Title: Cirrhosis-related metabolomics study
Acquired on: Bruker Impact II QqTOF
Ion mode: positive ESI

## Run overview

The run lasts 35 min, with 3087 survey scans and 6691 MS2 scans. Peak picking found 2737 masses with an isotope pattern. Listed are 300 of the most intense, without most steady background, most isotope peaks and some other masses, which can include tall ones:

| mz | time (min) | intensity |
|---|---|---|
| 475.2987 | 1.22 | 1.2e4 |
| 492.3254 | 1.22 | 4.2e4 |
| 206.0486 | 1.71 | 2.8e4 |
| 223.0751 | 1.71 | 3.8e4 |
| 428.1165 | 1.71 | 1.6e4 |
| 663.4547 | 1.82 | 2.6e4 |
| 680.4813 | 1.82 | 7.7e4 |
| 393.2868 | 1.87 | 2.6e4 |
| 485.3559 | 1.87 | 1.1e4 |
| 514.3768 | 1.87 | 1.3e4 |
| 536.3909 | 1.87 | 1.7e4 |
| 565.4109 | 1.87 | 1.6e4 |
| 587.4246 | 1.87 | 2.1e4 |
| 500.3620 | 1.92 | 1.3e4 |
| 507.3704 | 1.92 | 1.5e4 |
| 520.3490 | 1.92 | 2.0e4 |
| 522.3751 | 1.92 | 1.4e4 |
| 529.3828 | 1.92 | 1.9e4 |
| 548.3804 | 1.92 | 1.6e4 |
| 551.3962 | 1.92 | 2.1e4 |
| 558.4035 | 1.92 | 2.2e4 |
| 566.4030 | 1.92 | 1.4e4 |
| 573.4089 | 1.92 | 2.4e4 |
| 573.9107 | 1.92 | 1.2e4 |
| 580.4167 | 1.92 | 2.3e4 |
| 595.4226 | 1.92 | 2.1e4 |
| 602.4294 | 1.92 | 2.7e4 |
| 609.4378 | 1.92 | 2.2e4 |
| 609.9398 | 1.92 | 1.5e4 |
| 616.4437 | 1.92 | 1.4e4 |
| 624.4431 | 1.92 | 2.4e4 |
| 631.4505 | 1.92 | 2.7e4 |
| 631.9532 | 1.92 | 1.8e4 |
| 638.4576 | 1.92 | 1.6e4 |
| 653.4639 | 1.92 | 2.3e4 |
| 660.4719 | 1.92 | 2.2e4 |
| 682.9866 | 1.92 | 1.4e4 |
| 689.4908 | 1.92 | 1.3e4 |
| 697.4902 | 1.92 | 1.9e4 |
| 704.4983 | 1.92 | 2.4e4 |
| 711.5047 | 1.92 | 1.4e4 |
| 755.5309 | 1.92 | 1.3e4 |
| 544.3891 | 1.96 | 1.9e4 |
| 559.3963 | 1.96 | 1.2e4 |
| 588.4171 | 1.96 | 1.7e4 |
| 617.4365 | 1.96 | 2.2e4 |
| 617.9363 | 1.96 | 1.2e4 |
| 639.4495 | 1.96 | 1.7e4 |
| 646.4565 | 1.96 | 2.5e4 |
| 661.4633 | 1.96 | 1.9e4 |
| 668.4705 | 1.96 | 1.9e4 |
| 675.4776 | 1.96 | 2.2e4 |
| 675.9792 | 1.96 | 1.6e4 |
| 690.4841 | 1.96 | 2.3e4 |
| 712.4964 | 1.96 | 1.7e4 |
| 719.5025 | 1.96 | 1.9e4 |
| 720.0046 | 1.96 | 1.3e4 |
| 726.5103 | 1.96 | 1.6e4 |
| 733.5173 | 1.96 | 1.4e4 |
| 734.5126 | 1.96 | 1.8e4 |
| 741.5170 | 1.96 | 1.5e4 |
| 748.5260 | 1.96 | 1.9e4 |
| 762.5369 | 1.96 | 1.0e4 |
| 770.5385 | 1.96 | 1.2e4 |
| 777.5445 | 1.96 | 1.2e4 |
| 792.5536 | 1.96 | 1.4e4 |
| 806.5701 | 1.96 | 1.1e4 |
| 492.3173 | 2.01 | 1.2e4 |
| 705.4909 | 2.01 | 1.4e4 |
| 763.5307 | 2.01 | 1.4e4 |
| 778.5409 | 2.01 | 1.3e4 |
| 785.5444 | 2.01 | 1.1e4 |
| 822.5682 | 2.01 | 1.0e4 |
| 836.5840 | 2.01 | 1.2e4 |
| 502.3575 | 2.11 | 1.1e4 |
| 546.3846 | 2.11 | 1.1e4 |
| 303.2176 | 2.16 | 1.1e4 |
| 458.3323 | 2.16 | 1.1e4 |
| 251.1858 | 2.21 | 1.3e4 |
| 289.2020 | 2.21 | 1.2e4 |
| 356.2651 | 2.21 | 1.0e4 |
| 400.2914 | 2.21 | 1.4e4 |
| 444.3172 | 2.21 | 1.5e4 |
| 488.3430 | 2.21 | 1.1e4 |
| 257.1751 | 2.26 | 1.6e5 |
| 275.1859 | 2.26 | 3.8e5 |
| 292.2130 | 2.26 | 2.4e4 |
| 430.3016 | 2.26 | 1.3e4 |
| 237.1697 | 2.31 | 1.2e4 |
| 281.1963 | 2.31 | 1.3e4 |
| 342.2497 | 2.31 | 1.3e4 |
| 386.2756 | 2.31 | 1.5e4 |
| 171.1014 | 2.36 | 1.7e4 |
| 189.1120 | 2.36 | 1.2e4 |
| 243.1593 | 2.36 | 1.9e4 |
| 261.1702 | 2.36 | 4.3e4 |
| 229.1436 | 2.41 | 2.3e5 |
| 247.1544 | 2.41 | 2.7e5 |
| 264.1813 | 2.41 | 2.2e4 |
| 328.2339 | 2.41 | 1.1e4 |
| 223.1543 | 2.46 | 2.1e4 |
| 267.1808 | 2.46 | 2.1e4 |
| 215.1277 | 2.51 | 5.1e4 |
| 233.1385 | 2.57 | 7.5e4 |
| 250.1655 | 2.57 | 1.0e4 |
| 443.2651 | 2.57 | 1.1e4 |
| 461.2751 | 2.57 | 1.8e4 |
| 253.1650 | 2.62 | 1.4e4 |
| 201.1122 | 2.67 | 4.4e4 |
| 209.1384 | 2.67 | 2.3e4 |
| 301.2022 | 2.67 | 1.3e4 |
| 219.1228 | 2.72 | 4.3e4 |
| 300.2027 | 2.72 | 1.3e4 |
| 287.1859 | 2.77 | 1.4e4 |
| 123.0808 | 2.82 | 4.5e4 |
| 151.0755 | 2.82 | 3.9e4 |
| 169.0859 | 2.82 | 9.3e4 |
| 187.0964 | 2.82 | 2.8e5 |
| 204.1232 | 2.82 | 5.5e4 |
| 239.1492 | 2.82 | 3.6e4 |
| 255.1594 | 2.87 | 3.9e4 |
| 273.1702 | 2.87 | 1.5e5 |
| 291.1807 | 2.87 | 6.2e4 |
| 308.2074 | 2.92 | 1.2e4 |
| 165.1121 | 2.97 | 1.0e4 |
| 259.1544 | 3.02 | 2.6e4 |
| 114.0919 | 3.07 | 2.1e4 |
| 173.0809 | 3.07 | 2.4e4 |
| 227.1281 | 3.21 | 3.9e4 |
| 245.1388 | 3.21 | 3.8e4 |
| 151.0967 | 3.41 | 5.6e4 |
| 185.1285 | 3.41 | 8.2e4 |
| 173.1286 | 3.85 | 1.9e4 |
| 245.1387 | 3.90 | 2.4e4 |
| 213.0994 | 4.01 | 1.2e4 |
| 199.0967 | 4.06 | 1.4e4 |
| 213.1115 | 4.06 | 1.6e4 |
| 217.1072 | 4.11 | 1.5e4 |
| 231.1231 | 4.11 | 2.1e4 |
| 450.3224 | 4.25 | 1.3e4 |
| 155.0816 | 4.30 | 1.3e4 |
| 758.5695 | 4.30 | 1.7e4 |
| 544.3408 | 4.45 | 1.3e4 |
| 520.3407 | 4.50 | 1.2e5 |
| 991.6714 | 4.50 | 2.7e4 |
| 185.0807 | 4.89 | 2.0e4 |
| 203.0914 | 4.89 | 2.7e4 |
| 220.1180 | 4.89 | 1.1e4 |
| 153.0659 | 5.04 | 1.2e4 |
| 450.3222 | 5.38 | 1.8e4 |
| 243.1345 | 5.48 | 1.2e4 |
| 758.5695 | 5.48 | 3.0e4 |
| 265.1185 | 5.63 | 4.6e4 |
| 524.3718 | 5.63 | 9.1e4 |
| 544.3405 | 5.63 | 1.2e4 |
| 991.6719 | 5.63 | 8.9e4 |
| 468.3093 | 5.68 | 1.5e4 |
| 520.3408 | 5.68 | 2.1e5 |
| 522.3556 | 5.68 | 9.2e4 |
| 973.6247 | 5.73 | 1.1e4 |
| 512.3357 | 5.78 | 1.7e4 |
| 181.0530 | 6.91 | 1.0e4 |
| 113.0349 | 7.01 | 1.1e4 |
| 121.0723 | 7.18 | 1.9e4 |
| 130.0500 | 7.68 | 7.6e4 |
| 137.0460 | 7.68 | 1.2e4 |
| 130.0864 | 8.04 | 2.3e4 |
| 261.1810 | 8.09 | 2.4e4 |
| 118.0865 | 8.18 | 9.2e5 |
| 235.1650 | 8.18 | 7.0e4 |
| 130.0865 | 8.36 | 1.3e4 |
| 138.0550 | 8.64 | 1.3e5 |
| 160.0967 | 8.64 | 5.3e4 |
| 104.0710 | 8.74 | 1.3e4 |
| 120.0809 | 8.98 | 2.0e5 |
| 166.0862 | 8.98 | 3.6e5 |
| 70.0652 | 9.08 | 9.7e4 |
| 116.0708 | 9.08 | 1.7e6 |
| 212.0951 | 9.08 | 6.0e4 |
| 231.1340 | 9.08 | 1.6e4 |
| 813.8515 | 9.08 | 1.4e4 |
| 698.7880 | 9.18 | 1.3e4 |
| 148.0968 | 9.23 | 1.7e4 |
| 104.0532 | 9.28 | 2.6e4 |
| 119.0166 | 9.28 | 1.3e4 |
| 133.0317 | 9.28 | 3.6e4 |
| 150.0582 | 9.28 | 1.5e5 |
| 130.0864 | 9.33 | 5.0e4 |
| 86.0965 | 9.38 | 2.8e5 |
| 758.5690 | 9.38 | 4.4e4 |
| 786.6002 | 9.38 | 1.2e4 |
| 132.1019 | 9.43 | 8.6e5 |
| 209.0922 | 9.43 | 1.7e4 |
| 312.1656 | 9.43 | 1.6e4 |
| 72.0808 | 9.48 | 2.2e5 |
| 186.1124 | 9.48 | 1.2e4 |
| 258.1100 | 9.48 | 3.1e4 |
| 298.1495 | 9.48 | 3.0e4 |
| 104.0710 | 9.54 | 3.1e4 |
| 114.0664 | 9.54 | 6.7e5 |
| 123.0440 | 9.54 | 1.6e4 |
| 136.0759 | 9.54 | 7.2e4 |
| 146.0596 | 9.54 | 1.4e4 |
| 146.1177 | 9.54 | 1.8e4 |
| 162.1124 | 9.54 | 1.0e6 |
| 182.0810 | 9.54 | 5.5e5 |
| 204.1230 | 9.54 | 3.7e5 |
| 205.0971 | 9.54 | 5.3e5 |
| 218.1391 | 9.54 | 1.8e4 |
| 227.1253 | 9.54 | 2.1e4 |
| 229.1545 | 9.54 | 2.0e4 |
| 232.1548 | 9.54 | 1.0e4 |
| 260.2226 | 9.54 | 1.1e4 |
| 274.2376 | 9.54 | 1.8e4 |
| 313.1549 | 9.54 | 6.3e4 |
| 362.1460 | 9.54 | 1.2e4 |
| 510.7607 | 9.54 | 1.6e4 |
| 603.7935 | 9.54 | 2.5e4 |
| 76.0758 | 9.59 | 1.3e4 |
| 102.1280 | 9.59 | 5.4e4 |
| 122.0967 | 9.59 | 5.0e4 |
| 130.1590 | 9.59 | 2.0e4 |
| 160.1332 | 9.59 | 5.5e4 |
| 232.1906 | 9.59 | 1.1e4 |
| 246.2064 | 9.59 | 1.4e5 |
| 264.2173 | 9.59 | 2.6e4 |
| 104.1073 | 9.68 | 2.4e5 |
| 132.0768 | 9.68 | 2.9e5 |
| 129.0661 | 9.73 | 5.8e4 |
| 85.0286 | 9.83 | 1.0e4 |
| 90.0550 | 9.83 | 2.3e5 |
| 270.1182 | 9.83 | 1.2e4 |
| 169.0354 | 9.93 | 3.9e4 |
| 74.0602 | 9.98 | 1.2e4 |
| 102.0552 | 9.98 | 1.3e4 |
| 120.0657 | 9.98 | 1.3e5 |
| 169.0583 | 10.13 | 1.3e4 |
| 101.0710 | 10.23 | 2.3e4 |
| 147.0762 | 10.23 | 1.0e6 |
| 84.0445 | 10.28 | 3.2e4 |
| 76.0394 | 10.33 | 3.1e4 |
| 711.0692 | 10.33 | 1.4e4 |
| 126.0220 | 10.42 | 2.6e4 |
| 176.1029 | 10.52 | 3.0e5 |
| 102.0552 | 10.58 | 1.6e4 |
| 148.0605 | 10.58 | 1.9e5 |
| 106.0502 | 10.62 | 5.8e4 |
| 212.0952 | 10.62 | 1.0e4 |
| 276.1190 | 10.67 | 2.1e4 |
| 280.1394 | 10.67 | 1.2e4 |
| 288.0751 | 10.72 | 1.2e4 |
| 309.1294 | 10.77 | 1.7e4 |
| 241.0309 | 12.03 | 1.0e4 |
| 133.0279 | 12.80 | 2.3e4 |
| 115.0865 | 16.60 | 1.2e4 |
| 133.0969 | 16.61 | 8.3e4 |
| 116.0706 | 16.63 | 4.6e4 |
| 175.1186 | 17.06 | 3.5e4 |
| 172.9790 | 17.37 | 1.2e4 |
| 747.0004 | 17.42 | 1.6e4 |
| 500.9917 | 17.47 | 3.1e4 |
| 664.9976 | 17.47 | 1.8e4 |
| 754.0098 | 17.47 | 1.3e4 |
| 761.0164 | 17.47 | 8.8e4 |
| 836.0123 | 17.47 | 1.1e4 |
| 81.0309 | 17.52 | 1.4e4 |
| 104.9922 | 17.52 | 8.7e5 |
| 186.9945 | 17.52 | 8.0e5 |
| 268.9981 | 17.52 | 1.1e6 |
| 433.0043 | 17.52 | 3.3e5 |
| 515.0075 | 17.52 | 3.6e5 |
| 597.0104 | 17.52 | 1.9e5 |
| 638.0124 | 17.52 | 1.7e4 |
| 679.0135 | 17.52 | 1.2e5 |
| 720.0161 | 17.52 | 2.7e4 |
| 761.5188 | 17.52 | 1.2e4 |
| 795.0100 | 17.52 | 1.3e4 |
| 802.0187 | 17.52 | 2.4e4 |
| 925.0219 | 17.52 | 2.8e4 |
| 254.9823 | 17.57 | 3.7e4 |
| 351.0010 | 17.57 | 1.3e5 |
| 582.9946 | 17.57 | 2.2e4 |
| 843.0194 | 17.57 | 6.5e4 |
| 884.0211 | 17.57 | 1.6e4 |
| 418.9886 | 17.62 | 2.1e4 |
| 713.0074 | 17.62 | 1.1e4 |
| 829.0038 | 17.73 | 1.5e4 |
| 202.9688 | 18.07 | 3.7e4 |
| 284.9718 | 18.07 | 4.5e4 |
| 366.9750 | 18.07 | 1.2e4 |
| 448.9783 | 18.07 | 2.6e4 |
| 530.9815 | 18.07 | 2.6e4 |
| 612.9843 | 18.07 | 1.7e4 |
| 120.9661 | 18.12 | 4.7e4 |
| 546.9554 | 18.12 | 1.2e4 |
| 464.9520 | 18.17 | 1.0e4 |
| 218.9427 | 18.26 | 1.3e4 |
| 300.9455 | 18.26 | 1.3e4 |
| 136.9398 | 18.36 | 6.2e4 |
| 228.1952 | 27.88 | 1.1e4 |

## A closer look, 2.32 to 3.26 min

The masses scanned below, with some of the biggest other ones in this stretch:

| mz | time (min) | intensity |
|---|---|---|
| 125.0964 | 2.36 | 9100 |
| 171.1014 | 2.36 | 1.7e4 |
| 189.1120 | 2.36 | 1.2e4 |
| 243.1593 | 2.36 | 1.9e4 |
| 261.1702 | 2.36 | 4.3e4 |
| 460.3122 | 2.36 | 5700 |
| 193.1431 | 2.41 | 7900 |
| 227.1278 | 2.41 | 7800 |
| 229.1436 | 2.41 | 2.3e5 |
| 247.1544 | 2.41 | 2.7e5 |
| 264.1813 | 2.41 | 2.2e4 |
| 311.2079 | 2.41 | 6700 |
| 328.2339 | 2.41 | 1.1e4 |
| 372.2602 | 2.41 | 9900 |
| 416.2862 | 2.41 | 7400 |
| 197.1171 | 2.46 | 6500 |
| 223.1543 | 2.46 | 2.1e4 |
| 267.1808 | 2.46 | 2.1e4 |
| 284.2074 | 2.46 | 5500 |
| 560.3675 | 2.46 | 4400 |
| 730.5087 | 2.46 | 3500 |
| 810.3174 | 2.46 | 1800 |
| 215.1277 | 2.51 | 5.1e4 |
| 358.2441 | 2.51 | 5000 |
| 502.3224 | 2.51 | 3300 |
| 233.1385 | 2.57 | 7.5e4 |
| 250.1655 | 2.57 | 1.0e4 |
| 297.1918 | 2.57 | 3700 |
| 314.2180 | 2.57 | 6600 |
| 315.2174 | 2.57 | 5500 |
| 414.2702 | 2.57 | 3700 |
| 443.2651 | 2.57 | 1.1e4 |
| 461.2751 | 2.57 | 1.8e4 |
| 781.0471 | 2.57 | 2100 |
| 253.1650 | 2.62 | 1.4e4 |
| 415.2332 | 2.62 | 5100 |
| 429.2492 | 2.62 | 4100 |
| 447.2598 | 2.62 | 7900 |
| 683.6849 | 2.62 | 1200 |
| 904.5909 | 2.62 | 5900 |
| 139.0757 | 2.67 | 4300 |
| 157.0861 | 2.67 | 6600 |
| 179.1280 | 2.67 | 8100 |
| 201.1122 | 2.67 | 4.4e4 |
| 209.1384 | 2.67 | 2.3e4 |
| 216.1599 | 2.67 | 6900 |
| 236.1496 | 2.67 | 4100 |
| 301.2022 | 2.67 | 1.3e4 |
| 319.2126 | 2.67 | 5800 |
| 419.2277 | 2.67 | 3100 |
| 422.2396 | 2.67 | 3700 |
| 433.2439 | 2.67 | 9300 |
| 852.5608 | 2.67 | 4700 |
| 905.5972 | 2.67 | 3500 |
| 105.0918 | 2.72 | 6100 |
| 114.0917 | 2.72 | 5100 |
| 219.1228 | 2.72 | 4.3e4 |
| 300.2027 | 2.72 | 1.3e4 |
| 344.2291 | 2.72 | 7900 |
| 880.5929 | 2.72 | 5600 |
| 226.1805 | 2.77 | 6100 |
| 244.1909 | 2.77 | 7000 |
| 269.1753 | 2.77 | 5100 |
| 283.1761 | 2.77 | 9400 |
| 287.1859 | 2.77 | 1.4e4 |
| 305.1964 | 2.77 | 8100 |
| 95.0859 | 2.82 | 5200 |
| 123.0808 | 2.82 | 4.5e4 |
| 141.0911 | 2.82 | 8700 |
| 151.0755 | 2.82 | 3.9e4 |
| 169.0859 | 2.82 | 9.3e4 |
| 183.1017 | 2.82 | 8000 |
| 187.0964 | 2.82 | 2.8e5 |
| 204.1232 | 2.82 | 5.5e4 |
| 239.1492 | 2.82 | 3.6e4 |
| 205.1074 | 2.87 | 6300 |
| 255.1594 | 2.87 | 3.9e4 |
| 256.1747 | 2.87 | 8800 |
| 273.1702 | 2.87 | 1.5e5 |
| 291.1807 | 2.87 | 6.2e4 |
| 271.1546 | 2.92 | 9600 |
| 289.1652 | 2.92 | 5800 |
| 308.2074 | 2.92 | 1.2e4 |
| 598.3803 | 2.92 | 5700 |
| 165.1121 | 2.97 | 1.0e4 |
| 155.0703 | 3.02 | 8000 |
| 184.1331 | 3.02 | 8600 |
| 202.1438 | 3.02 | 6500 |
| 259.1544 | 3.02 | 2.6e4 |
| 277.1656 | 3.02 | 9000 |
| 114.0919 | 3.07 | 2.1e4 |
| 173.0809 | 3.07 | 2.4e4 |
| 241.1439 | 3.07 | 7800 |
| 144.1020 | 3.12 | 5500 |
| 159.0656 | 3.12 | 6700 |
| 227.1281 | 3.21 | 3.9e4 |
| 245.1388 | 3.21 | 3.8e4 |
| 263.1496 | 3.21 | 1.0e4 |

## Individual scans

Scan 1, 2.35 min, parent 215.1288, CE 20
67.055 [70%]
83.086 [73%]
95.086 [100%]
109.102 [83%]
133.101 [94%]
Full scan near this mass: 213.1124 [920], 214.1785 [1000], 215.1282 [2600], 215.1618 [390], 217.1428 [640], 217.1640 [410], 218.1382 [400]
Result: Ion formula probably C11H19O4+. Confidence 0.64.
Peak assignments:
  67.055 C5H7+ loss of C6H12O4
  83.086 C6H11+ loss of C5H8O4
  95.086 C7H11+ loss of C4H8O4
  109.102 C8H13+ loss of C3H6O4
  133.101 C10H13+
Chance of each structure for C11H18O4 [M+H]+:
  2,2'-(3-methylcyclohexane-1,1-diyl)diacetic acid, CC1CCCC(CC(=O)O)(CC(=O)O)C1 (11%)
  2-Carboxy-5,7-dimethyl-4-octanolide, CC(C)CC(C)C1CC(C(=O)O)C(=O)O1 (4%)
  none of these (85%)

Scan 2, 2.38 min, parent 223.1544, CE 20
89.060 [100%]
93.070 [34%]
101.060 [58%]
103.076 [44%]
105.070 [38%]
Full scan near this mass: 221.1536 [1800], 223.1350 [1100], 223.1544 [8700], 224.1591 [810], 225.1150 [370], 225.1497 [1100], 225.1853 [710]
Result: C10H23O5+; most likely C10H22O5 as [M+H]+. No structure assigned. Confidence 0.99.
Peak assignments:
  89.060 C4H9O2+ loss of C6H14O3
  93.070 C7H9+
  101.060 C5H9O2+
  103.076 C5H11O2+ loss of C5H12O3
  105.070 C8H9+

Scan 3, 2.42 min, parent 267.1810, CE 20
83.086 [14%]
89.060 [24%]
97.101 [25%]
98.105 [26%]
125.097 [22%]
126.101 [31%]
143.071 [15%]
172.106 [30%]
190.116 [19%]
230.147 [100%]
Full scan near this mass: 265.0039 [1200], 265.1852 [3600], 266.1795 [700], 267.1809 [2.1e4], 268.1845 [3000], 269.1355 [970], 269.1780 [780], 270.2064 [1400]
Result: Ion formula C12H27O6+; adduct and structure open. This ion alone may not settle the call. Some main peaks are unassigned, so the spectrum may be mixed.

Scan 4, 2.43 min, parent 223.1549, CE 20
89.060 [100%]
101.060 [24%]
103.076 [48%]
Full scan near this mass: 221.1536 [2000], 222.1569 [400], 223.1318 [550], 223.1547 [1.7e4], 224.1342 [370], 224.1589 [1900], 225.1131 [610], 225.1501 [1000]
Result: C10H23O5+; most likely C10H22O5 as [M+H]+. No structure assigned. Confidence 0.99.
Peak assignments:
  89.060 C4H9O2+ loss of C6H14O3
  101.060 C5H9O2+
  103.076 C5H11O2+ loss of C5H12O3

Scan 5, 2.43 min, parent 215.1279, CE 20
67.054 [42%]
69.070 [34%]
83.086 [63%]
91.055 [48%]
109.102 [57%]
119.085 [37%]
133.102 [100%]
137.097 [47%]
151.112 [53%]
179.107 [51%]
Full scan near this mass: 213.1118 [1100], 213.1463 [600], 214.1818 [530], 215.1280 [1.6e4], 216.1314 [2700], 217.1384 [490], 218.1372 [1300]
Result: A weak lead: FA 11:2;O2, C11H18O4, [M+H]+. Confidence 0.57.
Peak assignments:
  67.054 C5H7+ loss of C6H12O4
  69.070 C5H9+ loss of C6H10O4
  83.086 C6H11+ loss of C5H8O4
  91.055 C7H7+
  109.102 C8H13+ loss of C3H6O4
  119.085 C9H11+
  133.102 C10H13+
  137.097 C9H13O+ loss of C2H6O3
  151.112 C10H15O+ loss of CH2O2 + H2O
  179.107 C11H15O2+ loss of 2 H2O

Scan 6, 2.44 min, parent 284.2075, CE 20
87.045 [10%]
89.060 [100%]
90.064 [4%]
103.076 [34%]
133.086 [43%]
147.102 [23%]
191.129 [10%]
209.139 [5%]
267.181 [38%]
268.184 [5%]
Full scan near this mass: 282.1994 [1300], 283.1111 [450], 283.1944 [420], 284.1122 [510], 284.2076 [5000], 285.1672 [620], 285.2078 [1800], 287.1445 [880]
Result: C12H30NO6+; most likely C12H26O6 as [M+NH4]+. No structure assigned. Confidence 0.98.
Peak assignments:
  87.045 C4H7O2+
  89.060 C4H9O2+
  103.076 C5H11O2+
  133.086 C6H13O3+
  147.102 C7H15O3+
  191.129 C9H19O4+
  209.139 C9H21O5+ loss of C3H9NO
  267.181 C12H27O6+ loss of NH3
Chance of each structure for C12H26O6 [M+NH4]+:
  CC(CO)OCC(C)OCCOCCOCCO (in silico) (5%)
  CC(O)COC(C)COCCOCCOCCO (in silico) (5%)
  COCCOCCOCCOCCOC(C)CO (3%)
  none of these (87%)

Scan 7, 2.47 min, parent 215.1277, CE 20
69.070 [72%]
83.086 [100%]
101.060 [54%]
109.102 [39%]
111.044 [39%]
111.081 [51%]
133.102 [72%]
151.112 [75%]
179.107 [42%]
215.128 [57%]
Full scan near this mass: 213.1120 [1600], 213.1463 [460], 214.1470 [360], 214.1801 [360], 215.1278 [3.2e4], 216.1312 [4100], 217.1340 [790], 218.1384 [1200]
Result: Ion formula C11H19O4+; adduct and structure open. Confidence 1.00.
Peak assignments:
  69.070 C5H9+ loss of C6H10O4
  83.086 C6H11+ loss of C5H8O4
  101.060 C5H9O2+ loss of C6H10O2
  109.102 C8H13+ loss of C3H6O4
  111.044 C6H7O2+ loss of C5H12O2
  111.081 C7H11O+ loss of C4H8O3
  133.102 C10H13+
  151.112 C10H15O+ loss of CH2O2 + H2O
  179.107 C11H15O2+ loss of 2 H2O
  215.128 C11H19O4+ precursor

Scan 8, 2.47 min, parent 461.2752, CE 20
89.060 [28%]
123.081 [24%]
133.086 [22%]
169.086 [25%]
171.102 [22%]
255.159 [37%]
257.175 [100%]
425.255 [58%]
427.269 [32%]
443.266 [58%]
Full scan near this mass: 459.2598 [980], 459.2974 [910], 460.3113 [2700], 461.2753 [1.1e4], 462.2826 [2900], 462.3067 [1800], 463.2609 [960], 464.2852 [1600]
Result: Ion formula probably C23H41O9+. Confidence 0.69.
Peak assignments:
  89.060 C4H9O2+
  123.081 C8H11O+
  133.086 C6H13O3+
  169.086 C9H13O3+
  171.102 C9H15O3+
  255.159 C14H23O4+
  257.175 C14H25O4+
  425.255 C23H37O7+ loss of 2 H2O
  443.266 C23H39O8+ loss of H2O

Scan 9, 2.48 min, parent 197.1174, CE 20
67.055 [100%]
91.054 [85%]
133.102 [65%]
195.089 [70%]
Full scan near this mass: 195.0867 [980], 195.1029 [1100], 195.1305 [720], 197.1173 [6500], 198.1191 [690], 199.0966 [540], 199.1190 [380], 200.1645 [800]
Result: Comes out with scan 5, and the two masses fit one molecule, C11H18O4, as [M+H]+ there and [M+H-H2O]+ here. That would make the ion C11H17O3+.
Peak assignments:
  67.055 C5H7+ loss of C6H10O3
  91.054 C7H7+ loss of C4H10O3
  133.102 C10H13+ loss of CH2O2 + H2O

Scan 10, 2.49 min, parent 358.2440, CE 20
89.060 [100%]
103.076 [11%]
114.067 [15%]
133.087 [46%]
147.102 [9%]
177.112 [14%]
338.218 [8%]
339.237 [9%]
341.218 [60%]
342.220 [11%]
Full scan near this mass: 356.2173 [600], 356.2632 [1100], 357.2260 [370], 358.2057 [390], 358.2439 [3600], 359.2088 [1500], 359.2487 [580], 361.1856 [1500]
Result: C15H36NO8+; most likely C15H32O8 as [M+NH4]+. No structure assigned. Confidence 0.96. Class: Organooxygen compounds.
Peak assignments:
  89.060 C4H9O2+
  103.076 C5H11O2+
  133.087 C6H13O3+
  147.102 C7H15O3+
  177.112 C8H17O4+
  341.218 C15H33O8+ loss of NH3

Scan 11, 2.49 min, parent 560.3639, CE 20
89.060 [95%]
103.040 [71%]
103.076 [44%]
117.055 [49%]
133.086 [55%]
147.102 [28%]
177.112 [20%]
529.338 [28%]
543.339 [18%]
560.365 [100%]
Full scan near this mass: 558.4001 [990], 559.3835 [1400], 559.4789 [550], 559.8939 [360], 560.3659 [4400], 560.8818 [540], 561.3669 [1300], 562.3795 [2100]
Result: Ion formula probably C25H54NO12+. Confidence 0.69.
Peak assignments:
  89.060 C4H9O2+
  103.040 C4H7O3+
  103.076 C5H11O2+
  117.055 C5H9O3+
  133.086 C6H13O3+
  147.102 C7H15O3+
  177.112 C8H17O4+
  543.339 C25H51O12+ loss of NH3
  560.365 C25H54NO12+ precursor
Chance of each structure for C25H50O12 [M+NH4]+:
  CCCCOCCOCCOCCOCCOCCOCCOCCOCCOCCOCC(=O)OC (19%)
  COCCOCCOCCOCCOCCOCCOCCOCCOCCOCC(=O)OC(C)(C)C (18%)
  none of these (63%)

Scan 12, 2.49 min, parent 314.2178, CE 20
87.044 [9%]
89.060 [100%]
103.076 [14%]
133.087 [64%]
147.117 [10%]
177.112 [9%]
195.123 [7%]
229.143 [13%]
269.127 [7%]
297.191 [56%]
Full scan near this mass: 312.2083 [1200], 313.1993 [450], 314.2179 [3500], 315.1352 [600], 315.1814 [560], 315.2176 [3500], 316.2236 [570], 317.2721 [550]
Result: C13H32NO7+; most likely C13H28O7 as [M+NH4]+. No structure assigned. Confidence 0.97. Class: Organooxygen compounds.
Peak assignments:
  87.044 C4H7O2+
  89.060 C4H9O2+
  103.076 C5H11O2+
  133.087 C6H13O3+
  147.117 C11H15+
  195.123 C8H19O5+ loss of C5H13NO2
  229.143 C12H21O4+
  297.191 C13H29O7+ loss of NH3

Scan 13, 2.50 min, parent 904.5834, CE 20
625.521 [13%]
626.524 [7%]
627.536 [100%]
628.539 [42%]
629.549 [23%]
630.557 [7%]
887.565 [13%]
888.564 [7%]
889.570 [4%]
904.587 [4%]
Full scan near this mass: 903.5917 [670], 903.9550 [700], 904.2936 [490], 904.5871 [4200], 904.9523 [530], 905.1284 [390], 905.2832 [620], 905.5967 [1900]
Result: C47H87NO13P+; most likely C47H83O13P as [M+NH4]+. No structure assigned. Confidence 0.98.
Peak assignments:
  627.536 C41H71O4+
  629.549 C41H73O4+
  630.557 C37H77NO4P+
  887.565 C47H84O13P+ loss of NH3
  888.564 C46H83NO13P+ loss of CH4
  904.587 C47H87NO13P+ precursor

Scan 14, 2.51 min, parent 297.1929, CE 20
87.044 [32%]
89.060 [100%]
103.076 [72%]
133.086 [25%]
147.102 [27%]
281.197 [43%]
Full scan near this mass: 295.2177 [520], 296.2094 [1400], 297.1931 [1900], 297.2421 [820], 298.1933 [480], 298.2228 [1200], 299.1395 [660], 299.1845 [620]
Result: Appears at about the same time as scan 12, and together they fit one molecule, C13H28O7, as [M+NH4]+ there and [M+H]+ here. [M+H]+ of C13H28O7, probably hexaethylene glycol monomethyl ether, COCCOCCOCCOCCOCCOCCO. Confidence 0.74. Class: Organooxygen compounds.
Peak assignments:
  87.044 C4H7O2+
  89.060 C4H9O2+
  103.076 C5H11O2+ from *CCOCCOC
  133.086 C6H13O3+ loss of C7H16O4
  147.102 C7H15O3+ from *CCOCCOCCOC
Chance of each structure for C13H28O7 [M+H]+:
  hexaethylene glycol monomethyl ether, COCCOCCOCCOCCOCCOCCO (74%)
  none of these (26%)

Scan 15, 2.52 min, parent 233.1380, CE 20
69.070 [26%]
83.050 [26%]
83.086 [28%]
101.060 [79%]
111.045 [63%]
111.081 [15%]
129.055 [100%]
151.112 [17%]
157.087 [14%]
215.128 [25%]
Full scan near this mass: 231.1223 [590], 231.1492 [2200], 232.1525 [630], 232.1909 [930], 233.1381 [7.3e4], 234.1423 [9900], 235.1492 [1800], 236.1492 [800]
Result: C11H21O5+; most likely C11H20O5 as [M+H]+. No structure assigned. Confidence 0.94.
Peak assignments:
  69.070 C5H9+ loss of C6H12O5
  83.050 C5H7O+ loss of C6H14O4
  83.086 C6H11+ loss of C5H10O5
  101.060 C5H9O2+ loss of C6H12O3
  111.045 C6H7O2+
  111.081 C7H11O+ loss of C4H10O4
  129.055 C6H9O3+ loss of C5H12O2
  151.112 C10H15O+
  157.087 C8H13O3+ loss of C3H8O2
  215.128 C11H19O4+ loss of H2O
Chance of each structure for C11H20O5 [M+H]+:
  neopentyl glycol adipate, CC(C)(CO)COC(=O)CCCCC(=O)O (11%)
  none of these (89%)

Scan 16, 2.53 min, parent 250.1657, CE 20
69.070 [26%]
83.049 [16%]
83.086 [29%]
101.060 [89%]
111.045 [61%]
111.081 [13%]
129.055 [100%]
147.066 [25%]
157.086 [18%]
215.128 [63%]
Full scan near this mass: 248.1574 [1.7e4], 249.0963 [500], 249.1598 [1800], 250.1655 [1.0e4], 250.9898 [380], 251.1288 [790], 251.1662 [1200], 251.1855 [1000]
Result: Appears at about the same time as scan 15, and the two masses fit one molecule, C11H20O5, as [M+H]+ there and [M+NH4]+ here. Tentatively neopentyl glycol adipate, CC(C)(CO)COC(=O)CCCCC(=O)O (C11H20O5, [M+NH4]+). Confidence 0.63. Class: Hydroxy acids and derivatives.
Peak assignments:
  69.070 C5H9+ loss of C6H15NO5
  83.049 C5H7O+
  83.086 C6H11+ loss of C5H13NO5
  101.060 C5H9O2+ loss of C6H15NO3
  111.045 C6H7O2+
  111.081 C7H11O+
  129.055 C6H9O3+
  147.066 C6H11O4+ loss of C5H13NO
  157.086 C8H13O3+
  215.128 C11H19O4+ loss of H2O + NH3
Chance of each structure for C11H20O5 [M+NH4]+:
  neopentyl glycol adipate, CC(C)(CO)COC(=O)CCCCC(=O)O (63%)
  6-(2-hydroxypentoxy)-6-oxohexanoic acid, CCCC(O)COC(=O)CCCCC(=O)O (4%)
  6-(3-hydroxypentoxy)-6-oxohexanoic acid, CCC(O)CCOC(=O)CCCCC(=O)O (4%)
  6-(5-hydroxypentoxy)-6-oxohexanoic acid, O=C(O)CCCCC(=O)OCCCCCO (3%)
  none of these (26%)

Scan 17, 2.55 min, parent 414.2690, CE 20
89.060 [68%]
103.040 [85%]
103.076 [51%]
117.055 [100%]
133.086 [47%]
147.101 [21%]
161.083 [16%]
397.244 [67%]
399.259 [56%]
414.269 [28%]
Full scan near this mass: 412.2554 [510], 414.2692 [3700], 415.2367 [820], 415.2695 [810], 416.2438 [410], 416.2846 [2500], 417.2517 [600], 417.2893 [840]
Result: C18H40NO9+; most likely C18H36O9 as [M+NH4]+. No structure assigned. Confidence 0.99. Class: Carboxylic acids and derivatives.
Peak assignments:
  89.060 C4H9O2+
  103.040 C4H7O3+
  103.076 C5H11O2+
  117.055 C5H9O3+
  133.086 C6H13O3+
  147.101 C7H15O3+
  397.244 C18H37O9+ loss of NH3
  414.269 C18H40NO9+ precursor
Chance of each structure for C18H36O9 [M+NH4]+:
  COC(=O)COCCOCCOCCOCCOCCOCCOC(C)C (38%)
  CC(C)(C)OC(=O)COCCOCCOCCOCCOCCOCCO (6%)
  none of these (56%)

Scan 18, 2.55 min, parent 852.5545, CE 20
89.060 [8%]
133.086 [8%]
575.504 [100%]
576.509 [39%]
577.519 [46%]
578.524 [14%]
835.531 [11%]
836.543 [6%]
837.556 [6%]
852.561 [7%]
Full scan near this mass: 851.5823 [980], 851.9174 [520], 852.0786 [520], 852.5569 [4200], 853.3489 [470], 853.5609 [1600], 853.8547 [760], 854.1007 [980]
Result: Precursor loses NH3 to 835.531. Small ions: 89.060 C4H9O2+.

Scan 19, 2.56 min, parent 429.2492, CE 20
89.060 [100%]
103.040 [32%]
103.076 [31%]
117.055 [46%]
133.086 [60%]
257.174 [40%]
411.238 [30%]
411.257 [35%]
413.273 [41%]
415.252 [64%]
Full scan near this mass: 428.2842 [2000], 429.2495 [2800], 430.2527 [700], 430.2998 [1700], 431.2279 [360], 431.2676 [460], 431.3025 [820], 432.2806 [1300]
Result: Precursor loses H2O to 411.238. Small ions: 117.055 C5H9O3+, 103.040 C4H7O3+, 89.060 C4H9O2+.

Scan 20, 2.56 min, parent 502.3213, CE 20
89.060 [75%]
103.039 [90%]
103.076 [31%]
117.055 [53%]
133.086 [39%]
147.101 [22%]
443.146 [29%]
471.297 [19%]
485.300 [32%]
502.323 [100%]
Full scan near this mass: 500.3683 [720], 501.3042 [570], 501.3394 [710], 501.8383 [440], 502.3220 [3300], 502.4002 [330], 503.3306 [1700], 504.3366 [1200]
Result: C22H48NO11+; most likely C22H44O11 as [M+NH4]+. No structure assigned. Confidence 0.98. Class: Carboxylic acids and derivatives.
Peak assignments:
  89.060 C4H9O2+
  103.039 C4H7O3+
  103.076 C5H11O2+
  117.055 C5H9O3+
  133.086 C6H13O3+
  147.101 C7H15O3+
  485.300 C22H45O11+ loss of NH3
  502.323 C22H48NO11+ precursor
Chance of each structure for C22H44O11 [M+NH4]+:
  COC(=O)COCCOCCOCCOCCOCCOCCOCCOCCOC(C)C (27%)
  CC(C)(C)OC(=O)COCCOCCOCCOCCOCCOCCOCCOCCO (11%)
  COCCOCCOCCOCCOCCOCCOCCOCCOCC(=O)OC(C)C (in silico) (6%)
  none of these (56%)

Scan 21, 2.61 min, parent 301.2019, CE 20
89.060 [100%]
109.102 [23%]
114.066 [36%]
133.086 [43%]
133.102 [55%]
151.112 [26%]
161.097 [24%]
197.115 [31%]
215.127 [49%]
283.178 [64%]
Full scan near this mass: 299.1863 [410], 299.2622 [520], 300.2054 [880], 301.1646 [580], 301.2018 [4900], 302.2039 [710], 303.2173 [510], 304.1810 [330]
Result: C16H29O5+; most likely C16H30O6 as [M+H-H2O]+. No structure assigned. This ion alone may not settle the call. Confidence 0.81.
Peak assignments:
  89.060 C4H9O2+
  109.102 C8H13+ loss of C8H16O5
  133.086 C6H13O3+ loss of C10H16O2
  133.102 C10H13+
  151.112 C10H15O+ loss of C6H14O4
  161.097 C11H13O+
  215.127 C11H19O4+ loss of C5H10O

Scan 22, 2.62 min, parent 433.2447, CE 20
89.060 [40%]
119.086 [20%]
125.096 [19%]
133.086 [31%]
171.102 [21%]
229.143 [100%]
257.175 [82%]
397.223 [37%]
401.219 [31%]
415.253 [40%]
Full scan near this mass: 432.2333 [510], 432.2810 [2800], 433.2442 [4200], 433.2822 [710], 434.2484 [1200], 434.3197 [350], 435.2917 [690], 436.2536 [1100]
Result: Ion formula probably C22H33N4O5+. The call may need more than this one scan. Confidence 0.83.
Peak assignments:
  119.086 C9H11+
  125.096 C8H13O+
  171.102 C9H15O3+
  229.143 C12H21O4+
  397.223 C22H29N4O3+ loss of 2 H2O
  401.219 C21H29N4O4+ loss of CH4O

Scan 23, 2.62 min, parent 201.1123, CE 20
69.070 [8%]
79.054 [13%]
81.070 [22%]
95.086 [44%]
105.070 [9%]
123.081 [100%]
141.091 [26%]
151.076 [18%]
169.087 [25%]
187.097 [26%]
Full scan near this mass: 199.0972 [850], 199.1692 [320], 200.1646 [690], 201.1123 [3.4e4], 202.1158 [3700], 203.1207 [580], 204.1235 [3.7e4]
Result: Ion formula C10H17O4+; adduct and structure open. This scan alone may not settle the call. Confidence 0.98.
Peak assignments:
  69.070 C5H9+ loss of C5H8O4
  79.054 C6H7+ loss of C4H10O4
  81.070 C6H9+ loss of C4H8O4
  95.086 C7H11+ loss of C3H6O4
  105.070 C8H9+
  123.081 C8H11O+ loss of C2H6O3
  141.091 C8H13O2+ loss of C2H4O2
  151.076 C9H11O2+
  169.087 C9H13O3+ loss of CH4O
  187.097 C9H15O4+ loss of CH2

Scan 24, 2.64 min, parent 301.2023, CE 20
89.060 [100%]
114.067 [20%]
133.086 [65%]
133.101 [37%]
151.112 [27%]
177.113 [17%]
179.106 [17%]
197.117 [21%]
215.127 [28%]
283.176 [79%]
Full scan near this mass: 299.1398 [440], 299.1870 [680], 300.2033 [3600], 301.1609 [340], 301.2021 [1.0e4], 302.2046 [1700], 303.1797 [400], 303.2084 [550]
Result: C16H29O5+; most likely C16H30O6 as [M+H-H2O]+. No structure assigned. This ion alone may not settle the call. Confidence 0.72.
Peak assignments:
  89.060 C4H9O2+
  133.086 C6H13O3+ loss of C10H16O2
  133.101 C10H13+
  151.112 C10H15O+ loss of C6H14O4
  177.113 C8H17O4+ loss of C8H12O
  197.117 C11H17O3+ loss of C5H12O2
  215.127 C11H19O4+ loss of C5H10O

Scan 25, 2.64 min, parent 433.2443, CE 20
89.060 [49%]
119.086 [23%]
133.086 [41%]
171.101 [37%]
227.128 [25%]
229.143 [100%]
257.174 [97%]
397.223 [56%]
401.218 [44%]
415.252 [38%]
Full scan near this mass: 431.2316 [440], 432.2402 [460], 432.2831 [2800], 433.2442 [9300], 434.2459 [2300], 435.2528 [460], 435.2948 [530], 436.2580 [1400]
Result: Ion formula probably C22H33N4O5+. The call may need more than this one scan. Confidence 0.83.
Peak assignments:
  119.086 C9H11+
  171.101 C9H15O3+
  229.143 C12H21O4+
  397.223 C22H29N4O3+ loss of 2 H2O
  401.218 C21H29N4O4+ loss of CH4O

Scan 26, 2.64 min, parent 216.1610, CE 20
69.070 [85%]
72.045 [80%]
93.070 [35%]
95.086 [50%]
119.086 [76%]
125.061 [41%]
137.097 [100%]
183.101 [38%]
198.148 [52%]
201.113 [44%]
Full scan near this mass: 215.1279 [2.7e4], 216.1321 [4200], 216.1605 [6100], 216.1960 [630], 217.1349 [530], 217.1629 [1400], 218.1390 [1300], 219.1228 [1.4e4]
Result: C11H22NO3+; most likely C11H21NO3 as [M+H]+. No structure assigned. Confidence 0.97.
Peak assignments:
  69.070 C5H9+ loss of C6H13NO3
  72.045 C3H6NO+ loss of C8H16O2
  93.070 C7H9+
  95.086 C7H11+ loss of C4H11NO3
  119.086 C9H11+
  137.097 C9H13O+
  198.148 C11H20NO2+ loss of H2O
Chance of each structure for C11H21NO3 [M+H]+:
  CN(C)C(=O)CCCCCCCC(=O)O (in silico) (16%)
  none of these (84%)

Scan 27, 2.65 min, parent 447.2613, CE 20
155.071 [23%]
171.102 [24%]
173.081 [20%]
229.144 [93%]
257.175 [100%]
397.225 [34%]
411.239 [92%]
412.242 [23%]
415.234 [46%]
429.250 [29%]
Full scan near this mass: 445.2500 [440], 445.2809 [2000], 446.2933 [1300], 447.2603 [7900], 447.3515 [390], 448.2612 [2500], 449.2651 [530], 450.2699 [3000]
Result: Precursor loses H2O to 429.250, CH4O to 415.234, 2 H2O to 411.239. Candidate ion formulas, none certain: C22H39O9+ 0.64; C23H35N4O5+ 0.29. The first would be C22H38O9 as [M+H]+. Assuming C22H39O9+: assigned product ions: 429.250 C22H37O8+, 415.234 C21H35O8+, 411.239 C22H35O7+, 397.225 C21H33O7+, 257.175 C14H25O4+, 229.144 C12H21O4+, 173.081 C8H13O4+, 171.102 C9H15O3+, 155.071 C8H11O3+.

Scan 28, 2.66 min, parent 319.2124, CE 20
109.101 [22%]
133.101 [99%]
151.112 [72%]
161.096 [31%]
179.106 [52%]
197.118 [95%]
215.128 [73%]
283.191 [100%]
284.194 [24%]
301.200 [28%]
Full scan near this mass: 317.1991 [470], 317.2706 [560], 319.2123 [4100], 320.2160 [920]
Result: Comes out with scan 21, and together they fit one molecule, C16H30O6, as [M+H-H2O]+ there and [M+H]+ here. So this ion is probably C16H31O6+.
Peak assignments:
  109.101 C8H13+
  133.101 C10H13+
  151.112 C10H15O+
  161.096 C11H13O+
  215.128 C11H19O4+ loss of C5H12O2
  283.191 C16H27O4+ loss of 2 H2O
  301.200 C16H29O5+ loss of H2O

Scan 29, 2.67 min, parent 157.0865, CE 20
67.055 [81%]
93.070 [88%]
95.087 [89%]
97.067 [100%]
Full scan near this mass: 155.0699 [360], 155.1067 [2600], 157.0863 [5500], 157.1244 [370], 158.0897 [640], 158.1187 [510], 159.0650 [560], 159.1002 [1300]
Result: C8H13O3+; most likely C8H12O3 as [M+H]+. No structure assigned. Confidence 0.91.
Peak assignments:
  67.055 C5H7+ loss of C3H6O3
  93.070 C7H9+ loss of CH2O2 + H2O
  95.087 C7H11+ loss of CH2O3
Chance of each structure for C8H12O3 [M+H]+:
  4-methyl-6-prop-2-enyl-1,3-dioxan-2-one, C=CCC1CC(C)OC(=O)O1 (36%)
  Myrotheciumone B, CC1C2C(=O)OC2CC1(C)O (12%)
  3a-hydroxy-3,4,5,6,7,7a-hexahydro-1-benzofuran-2-one, O=C1CC2(O)CCCCC2O1 (4%)
  none of these (48%)

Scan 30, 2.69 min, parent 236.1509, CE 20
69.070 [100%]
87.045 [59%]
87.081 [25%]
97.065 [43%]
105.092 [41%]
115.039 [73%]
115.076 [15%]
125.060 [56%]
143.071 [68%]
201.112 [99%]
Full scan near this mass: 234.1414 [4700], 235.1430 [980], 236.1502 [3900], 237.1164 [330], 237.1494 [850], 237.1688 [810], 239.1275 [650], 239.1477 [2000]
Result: Tentatively neopentyl glycol glutarate, CC(C)(CO)COC(=O)CCCC(=O)O (C10H18O5, [M+NH4]+). Confidence 0.51.
Peak assignments:
  69.070 C5H9+ loss of C5H13NO5
  87.045 C4H7O2+ loss of C6H15NO3
  87.081 C5H11O+ loss of C5H11NO4
  97.065 C6H9O+
  105.092 C5H13O2+ loss of C5H9NO3
  115.039 C5H7O3+
  115.076 C6H11O2+ loss of C4H11NO3
  125.060 C7H9O2+
  143.071 C7H11O3+
  201.112 C10H17O4+ loss of H2O + NH3
Chance of each structure for C10H18O5 [M+NH4]+:
  neopentyl glycol glutarate, CC(C)(CO)COC(=O)CCCC(=O)O (51%)
  5-(5-hydroxypentoxy)-5-oxopentanoic acid, O=C(O)CCCC(=O)OCCCCCO (5%)
  none of these (44%)

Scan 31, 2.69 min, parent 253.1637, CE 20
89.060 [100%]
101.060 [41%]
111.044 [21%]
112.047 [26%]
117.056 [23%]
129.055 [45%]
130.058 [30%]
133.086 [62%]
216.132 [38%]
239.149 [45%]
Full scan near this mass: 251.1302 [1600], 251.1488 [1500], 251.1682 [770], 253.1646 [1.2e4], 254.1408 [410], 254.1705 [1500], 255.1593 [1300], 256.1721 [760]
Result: C11H25O6+; most likely C11H24O6 as [M+H]+. No structure assigned. This scan alone may not settle the call. Confidence 0.75.
Peak assignments:
  89.060 C4H9O2+ loss of C7H16O4
  101.060 C5H9O2+
  111.044 C6H7O2+
  117.056 C5H9O3+
  129.055 C6H9O3+
  133.086 C6H13O3+ loss of C5H12O3
  239.149 C10H23O6+ loss of CH2
Chance of each structure for C11H24O6 [M+H]+:
  COCCOCCOCOCCOCCOC (17%)
  2,5,8,11,14-Pentaoxahexadecan-16-ol, COCCOCCOCCOCCOCCO (4%)
  none of these (79%)

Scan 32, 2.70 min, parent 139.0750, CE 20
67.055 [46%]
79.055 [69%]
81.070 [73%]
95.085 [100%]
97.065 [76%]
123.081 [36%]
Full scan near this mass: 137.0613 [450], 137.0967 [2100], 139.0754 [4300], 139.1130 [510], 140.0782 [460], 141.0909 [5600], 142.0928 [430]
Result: C8H11O2+; most likely C8H10O2 as [M+H]+. No structure assigned. Confidence 0.74.
Peak assignments:
  67.055 C5H7+ loss of C3H4O2
  79.055 C6H7+ loss of C2H4O2
  81.070 C6H9+ loss of C2H2O2
  95.085 C7H11+ loss of CO2
  97.065 C6H9O+ loss of C2H2O
Chance of each structure for C8H10O2 [M+H]+:
  Creosol, COc1cc(C)ccc1O (5%)
  3-Acetyl-2,5-dimethylfuran, CC(=O)c1cc(C)oc1C (5%)
  Anisyl alcohol, COc1ccc(CO)cc1 (4%)
  4-Hydroxyphenylethanol, OCCc1ccc(O)cc1 (3%)
  none of these (83%)

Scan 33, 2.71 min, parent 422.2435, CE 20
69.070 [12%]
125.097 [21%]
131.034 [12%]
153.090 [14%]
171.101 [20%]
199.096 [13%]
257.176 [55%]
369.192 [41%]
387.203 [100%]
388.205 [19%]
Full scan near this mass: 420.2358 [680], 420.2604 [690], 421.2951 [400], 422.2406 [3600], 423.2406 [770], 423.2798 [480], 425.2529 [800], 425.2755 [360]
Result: Small ions: 69.070 C5H9+.

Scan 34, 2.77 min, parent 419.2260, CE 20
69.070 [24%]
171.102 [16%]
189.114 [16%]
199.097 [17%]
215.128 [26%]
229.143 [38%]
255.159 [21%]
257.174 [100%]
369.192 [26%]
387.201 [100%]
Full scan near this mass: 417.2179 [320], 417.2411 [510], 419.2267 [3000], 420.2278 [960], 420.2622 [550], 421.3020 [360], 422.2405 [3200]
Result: Precursor loses CH4O to 387.201, C6H10O5 to 257.174. Candidate ion formulas, none certain: C20H35O9+ 0.86. The first would be C20H34O9 as [M+H]+. Assuming C20H35O9+: peaks explained: 387.201 C19H31O8+, 369.192 C19H29O7+, 257.174 C14H25O4+, 255.159 C14H23O4+, 229.143 C12H21O4+, 215.128 C11H19O4+, 199.097 C10H15O4+, 189.114 C9H17O4+, 171.102 C9H15O3+, 69.070 C5H9+.

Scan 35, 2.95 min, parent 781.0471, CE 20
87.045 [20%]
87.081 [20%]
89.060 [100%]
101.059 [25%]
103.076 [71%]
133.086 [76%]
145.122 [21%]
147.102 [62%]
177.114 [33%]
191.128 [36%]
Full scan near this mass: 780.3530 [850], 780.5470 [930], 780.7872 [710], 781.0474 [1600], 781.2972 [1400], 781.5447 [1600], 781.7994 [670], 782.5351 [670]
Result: Small ions: 89.060 C4H9O2+, 87.045 C4H7O2+. The spectrum may be mixed.

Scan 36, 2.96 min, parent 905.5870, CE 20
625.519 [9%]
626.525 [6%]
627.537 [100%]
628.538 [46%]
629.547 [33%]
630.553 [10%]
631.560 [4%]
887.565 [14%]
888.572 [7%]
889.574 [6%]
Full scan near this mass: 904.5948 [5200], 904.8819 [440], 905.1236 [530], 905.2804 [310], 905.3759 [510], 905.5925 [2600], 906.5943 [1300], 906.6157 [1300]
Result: A weak lead: PI 38:4, C47H83O13P, [M+NH4]+. What was isolated is the M+1 isotope of that ion. Confidence 0.57.

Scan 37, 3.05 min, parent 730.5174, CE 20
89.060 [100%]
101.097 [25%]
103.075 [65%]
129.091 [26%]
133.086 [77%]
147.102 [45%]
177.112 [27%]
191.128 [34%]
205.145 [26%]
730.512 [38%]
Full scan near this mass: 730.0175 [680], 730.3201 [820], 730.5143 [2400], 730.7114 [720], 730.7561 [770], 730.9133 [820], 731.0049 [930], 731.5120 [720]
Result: Small ions: 101.097 C6H13O+, 89.060 C4H9O2+. The spectrum may be mixed.

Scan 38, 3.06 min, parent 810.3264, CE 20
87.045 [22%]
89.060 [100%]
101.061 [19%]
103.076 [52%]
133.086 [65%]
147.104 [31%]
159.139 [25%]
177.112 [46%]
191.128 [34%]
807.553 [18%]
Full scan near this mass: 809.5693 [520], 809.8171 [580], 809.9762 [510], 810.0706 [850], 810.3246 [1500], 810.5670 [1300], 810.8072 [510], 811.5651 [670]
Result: Small ions: 89.060 C4H9O2+, 87.045 C4H7O2+. The spectrum may be mixed.

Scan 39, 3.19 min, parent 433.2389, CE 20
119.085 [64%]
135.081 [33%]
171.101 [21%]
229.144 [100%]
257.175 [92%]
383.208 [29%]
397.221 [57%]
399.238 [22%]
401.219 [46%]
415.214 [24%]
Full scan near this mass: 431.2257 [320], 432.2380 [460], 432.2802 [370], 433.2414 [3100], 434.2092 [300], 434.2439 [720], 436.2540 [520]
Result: Precursor loses 2 H2O to 397.221. Small ions: 119.085 C9H11+.

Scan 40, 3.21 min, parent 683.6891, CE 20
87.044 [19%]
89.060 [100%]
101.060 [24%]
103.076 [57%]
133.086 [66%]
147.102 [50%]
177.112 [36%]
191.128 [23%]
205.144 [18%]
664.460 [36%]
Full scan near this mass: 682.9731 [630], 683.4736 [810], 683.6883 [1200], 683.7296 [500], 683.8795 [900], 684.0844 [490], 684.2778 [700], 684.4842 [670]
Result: Small ions: 103.076 C5H11O2+, 89.060 C4H9O2+, 87.044 C4H7O2+. The spectrum may be mixed.

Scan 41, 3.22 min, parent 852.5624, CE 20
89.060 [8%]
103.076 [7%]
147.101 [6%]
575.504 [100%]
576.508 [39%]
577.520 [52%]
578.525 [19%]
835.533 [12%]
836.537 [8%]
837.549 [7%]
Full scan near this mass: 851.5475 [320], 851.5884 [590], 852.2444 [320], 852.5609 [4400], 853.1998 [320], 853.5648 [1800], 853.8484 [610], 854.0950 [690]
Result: Fragments are those of a phosphatidylinositol. Mass fits PI 34:2, C43H79O13P, as [M+NH4]+.
Peak assignments:
  89.060 C4H9O2+
  103.076 C5H11O2+
  147.101 C7H15O3+
  575.504 C37H67O4+
  577.520 C37H69O4+
  835.533 C43H80O13P+ loss of NH3
  836.537 C42H79NO13P+ loss of CH4

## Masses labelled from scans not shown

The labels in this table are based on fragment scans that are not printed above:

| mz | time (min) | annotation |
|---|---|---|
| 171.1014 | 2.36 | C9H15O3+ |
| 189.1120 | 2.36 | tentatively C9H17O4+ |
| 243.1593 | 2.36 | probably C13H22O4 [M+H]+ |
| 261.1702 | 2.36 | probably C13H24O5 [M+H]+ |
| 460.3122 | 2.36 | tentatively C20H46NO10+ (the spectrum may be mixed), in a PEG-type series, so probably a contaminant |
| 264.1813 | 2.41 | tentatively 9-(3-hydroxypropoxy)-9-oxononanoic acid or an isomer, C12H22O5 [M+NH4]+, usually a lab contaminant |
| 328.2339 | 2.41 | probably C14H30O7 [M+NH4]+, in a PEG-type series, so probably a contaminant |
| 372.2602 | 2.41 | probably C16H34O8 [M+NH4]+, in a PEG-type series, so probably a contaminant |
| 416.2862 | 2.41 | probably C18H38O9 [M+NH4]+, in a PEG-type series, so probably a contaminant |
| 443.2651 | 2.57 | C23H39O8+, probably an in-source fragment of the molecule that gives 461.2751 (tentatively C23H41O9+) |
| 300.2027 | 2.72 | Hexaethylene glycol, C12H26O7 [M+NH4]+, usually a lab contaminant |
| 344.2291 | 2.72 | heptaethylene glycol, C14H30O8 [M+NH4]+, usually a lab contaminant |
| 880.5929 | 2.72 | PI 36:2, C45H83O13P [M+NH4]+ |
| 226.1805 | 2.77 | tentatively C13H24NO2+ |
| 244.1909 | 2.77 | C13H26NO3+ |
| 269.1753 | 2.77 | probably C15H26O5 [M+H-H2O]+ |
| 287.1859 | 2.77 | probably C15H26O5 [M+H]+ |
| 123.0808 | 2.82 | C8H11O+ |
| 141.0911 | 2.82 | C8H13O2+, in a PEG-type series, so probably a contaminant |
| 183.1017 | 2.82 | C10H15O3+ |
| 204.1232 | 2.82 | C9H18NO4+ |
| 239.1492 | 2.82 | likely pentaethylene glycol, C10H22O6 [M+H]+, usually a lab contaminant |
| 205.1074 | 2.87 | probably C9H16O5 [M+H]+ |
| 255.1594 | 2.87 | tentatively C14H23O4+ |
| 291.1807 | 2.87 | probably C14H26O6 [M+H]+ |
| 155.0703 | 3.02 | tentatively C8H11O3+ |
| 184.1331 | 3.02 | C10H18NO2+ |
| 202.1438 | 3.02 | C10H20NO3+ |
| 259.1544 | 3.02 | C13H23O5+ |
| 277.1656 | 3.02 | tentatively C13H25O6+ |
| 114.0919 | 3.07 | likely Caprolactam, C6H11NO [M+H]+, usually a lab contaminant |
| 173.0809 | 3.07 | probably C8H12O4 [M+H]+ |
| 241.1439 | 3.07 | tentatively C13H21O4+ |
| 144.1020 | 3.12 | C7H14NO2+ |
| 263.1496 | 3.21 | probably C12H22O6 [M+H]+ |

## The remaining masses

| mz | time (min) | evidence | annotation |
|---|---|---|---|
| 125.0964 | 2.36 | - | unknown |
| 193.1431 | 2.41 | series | likely a PEG-type polymer or detergent, one of a series 44.026 Da apart in neutral mass |
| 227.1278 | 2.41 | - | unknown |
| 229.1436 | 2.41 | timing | probably [M+H-H2O]+ of the molecule that gives 264.1813 (tentatively 9-(3-hydroxypropoxy)-9-oxononanoic acid or an isomer), usually a lab contaminant |
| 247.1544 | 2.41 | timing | probably [M+H]+ of the molecule that gives 264.1813 (tentatively 9-(3-hydroxypropoxy)-9-oxononanoic acid or an isomer), usually a lab contaminant |
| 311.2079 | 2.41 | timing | probably [M+H]+ of the molecule that gives 328.2339 (C14H30O7), in a PEG-type series, so probably a contaminant |
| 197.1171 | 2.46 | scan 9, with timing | probably [M+H-H2O]+ of the molecule that gives 215.1277 (tentatively FA 11:2;O2) |
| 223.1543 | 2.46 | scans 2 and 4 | probably C10H22O5 [M+H]+, in a PEG-type series, so probably a contaminant |
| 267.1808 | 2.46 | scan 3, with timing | probably [M+H]+ of the molecule that gives 284.2074 (C12H26O6), in a PEG-type series, so probably a contaminant |
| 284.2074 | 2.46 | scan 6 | probably C12H26O6 [M+NH4]+, in a PEG-type series, so probably a contaminant |
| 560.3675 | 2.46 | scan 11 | tentatively C25H54NO12+, in a PEG-type series, so probably a contaminant |
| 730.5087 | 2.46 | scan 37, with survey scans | probably an isotope peak of 730.0116 |
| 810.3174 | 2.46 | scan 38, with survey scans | probably an isotope peak of 809.8113 |
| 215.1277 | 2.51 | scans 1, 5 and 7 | tentatively FA 11:2;O2, C11H18O4 [M+H]+ |
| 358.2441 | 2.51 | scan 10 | probably C15H32O8 [M+NH4]+, in a PEG-type series, so probably a contaminant |
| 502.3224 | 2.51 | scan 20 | probably C22H44O11 [M+NH4]+, in a PEG-type series, so probably a contaminant |
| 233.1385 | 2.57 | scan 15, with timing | probably [M+H]+ of the molecule that gives 250.1655 (tentatively neopentyl glycol adipate), usually a lab contaminant |
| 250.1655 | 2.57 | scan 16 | tentatively neopentyl glycol adipate, C11H20O5 [M+NH4]+, usually a lab contaminant |
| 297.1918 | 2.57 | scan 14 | likely hexaethylene glycol monomethyl ether, C13H28O7 [M+H]+, usually a lab contaminant |
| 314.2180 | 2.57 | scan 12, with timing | probably [M+NH4]+ of the molecule that gives 297.1918 (likely hexaethylene glycol monomethyl ether), usually a lab contaminant |
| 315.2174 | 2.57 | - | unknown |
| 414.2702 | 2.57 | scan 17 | probably C18H36O9 [M+NH4]+, in a PEG-type series, so probably a contaminant |
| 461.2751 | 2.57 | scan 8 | tentatively C23H41O9+ |
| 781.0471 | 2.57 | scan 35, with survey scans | probably an isotope peak of 780.5488 |
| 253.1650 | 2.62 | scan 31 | probably C11H24O6 [M+H]+ |
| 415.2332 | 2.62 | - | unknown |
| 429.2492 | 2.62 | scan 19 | unknown |
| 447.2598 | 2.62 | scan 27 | unknown |
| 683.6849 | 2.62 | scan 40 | unknown |
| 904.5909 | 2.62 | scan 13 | probably C47H83O13P [M+NH4]+ |
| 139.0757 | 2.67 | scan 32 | probably C8H10O2 [M+H]+ |
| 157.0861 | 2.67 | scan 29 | probably C8H12O3 [M+H]+, in a PEG-type series, so probably a contaminant |
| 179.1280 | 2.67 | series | likely a PEG-type polymer or detergent, one of a series 44.026 Da apart in neutral mass |
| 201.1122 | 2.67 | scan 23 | probably C10H17O4+, in a PEG-type series, so probably a contaminant |
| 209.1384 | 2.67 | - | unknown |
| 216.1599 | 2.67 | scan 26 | probably C11H21NO3 [M+H]+ |
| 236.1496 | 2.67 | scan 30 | tentatively neopentyl glycol glutarate, C10H18O5 [M+NH4]+ |
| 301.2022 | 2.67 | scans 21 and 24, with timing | probably [M+H-H2O]+ of the molecule that gives 319.2126 (C16H30O6) |
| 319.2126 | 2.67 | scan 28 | probably C16H30O6 [M+H]+ |
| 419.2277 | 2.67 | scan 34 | unknown |
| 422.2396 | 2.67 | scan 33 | unknown |
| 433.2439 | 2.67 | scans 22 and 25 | tentatively C22H33N4O5+ |
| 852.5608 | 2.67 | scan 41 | PI 34:2, C43H79O13P [M+NH4]+ |
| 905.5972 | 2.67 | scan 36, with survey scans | probably an isotope peak of 904.5909 |
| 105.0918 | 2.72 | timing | probably an in-source fragment of the molecule that gives 236.1496 (tentatively neopentyl glycol glutarate) |
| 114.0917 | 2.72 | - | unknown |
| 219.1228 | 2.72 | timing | probably [M+H]+ of the molecule that gives 236.1496 (tentatively neopentyl glycol glutarate) |
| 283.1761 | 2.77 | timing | probably [M+H]+ of the molecule that gives 300.2027 (Hexaethylene glycol), usually a lab contaminant |
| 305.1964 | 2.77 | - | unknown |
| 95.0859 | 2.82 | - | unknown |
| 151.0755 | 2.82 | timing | probably [M+H-2H2O]+ of the molecule that gives 204.1232 (C9H14O4) |
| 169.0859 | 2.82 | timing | probably [M+H-2H2O]+ of the molecule that gives 205.1074 (C9H16O5) |
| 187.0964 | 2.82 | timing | probably [M+H-H2O]+ of the molecule that gives 205.1074 (C9H16O5) |
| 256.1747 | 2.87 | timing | probably [M+NH4]+ of the molecule that gives 239.1492 (likely pentaethylene glycol), usually a lab contaminant |
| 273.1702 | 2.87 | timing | probably [M+H-H2O]+ of the molecule that gives 291.1807 (C14H26O6) |
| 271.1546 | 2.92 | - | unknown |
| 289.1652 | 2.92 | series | likely a PEG-type polymer or detergent, one of a series 44.026 Da apart in neutral mass |
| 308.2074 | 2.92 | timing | probably [M+NH4]+ of the molecule that gives 291.1807 (C14H26O6) |
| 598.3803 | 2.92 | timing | probably [2M+NH4]+ of the molecule that gives 291.1807 (C14H26O6) |
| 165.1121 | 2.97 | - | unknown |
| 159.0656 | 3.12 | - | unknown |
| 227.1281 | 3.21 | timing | probably [M+H-2H2O]+ of the molecule that gives 263.1496 (C12H22O6) |
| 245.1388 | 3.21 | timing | probably [M+H-H2O]+ of the molecule that gives 263.1496 (C12H22O6) |

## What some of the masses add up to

- At 2.41 min, 3 masses probably come from one molecule, tentatively 9-(3-hydroxypropoxy)-9-oxononanoic acid or an isomer (C12H22O5), usually a lab contaminant: 264.1813 [M+NH4]+, 247.1544 [M+H]+ and 229.1436 [M+H-H2O]+.
- At 2.41 min, 2 masses probably come from one molecule, C14H30O7, in a PEG-type series, so probably a contaminant: 328.2339 [M+NH4]+ and 311.2079 [M+H]+.
- At 2.46 min, 2 masses probably come from one molecule, C12H26O6, in a PEG-type series, so probably a contaminant: 284.2074 [M+NH4]+ and 267.1808 [M+H]+.
- At 2.51 min, 2 masses probably come from one molecule, tentatively FA 11:2;O2 (C11H18O4): 215.1277 [M+H]+ and 197.1171 [M+H-H2O]+.
- At 2.57 min, 2 masses probably come from one molecule, likely hexaethylene glycol monomethyl ether (C13H28O7), usually a lab contaminant: 297.1918 [M+H]+ and 314.2180 [M+NH4]+.
- At 2.57 min, 2 masses probably come from one molecule, tentatively neopentyl glycol adipate (C11H20O5), usually a lab contaminant: 250.1655 [M+NH4]+ and 233.1385 [M+H]+.
- At 2.67 min, 3 masses probably come from one molecule, tentatively neopentyl glycol glutarate (C10H18O5): 236.1496 [M+NH4]+, 219.1228 [M+H]+ and 105.0918 fragment.
- At 2.67 min, 2 masses probably come from one molecule, C16H30O6: 319.2126 [M+H]+ and 301.2022 [M+H-H2O]+.
- At 2.72 min, 2 masses probably come from one molecule, Hexaethylene glycol (C12H26O7), usually a lab contaminant: 300.2027 [M+NH4]+ and 283.1761 [M+H]+.
- At 2.82 min, 2 masses probably come from one molecule, likely pentaethylene glycol (C10H22O6), usually a lab contaminant: 239.1492 [M+H]+ and 256.1747 [M+NH4]+.
- At 2.82 min, 2 masses probably come from one molecule, C9H14O4: 204.1232 [M+NH4]+ and 151.0755 [M+H-2H2O]+.
- At 2.87 min, 4 masses probably come from one molecule, C14H26O6: 291.1807 [M+H]+, 308.2074 [M+NH4]+, 273.1702 [M+H-H2O]+ and 598.3803 [2M+NH4]+.
- At 2.87 min, 3 masses probably come from one molecule, C9H16O5: 205.1074 [M+H]+, 187.0964 [M+H-H2O]+ and 169.0859 [M+H-2H2O]+.
- At 3.21 min, 3 masses probably come from one molecule, C12H22O6: 263.1496 [M+H]+, 245.1388 [M+H-H2O]+ and 227.1281 [M+H-2H2O]+.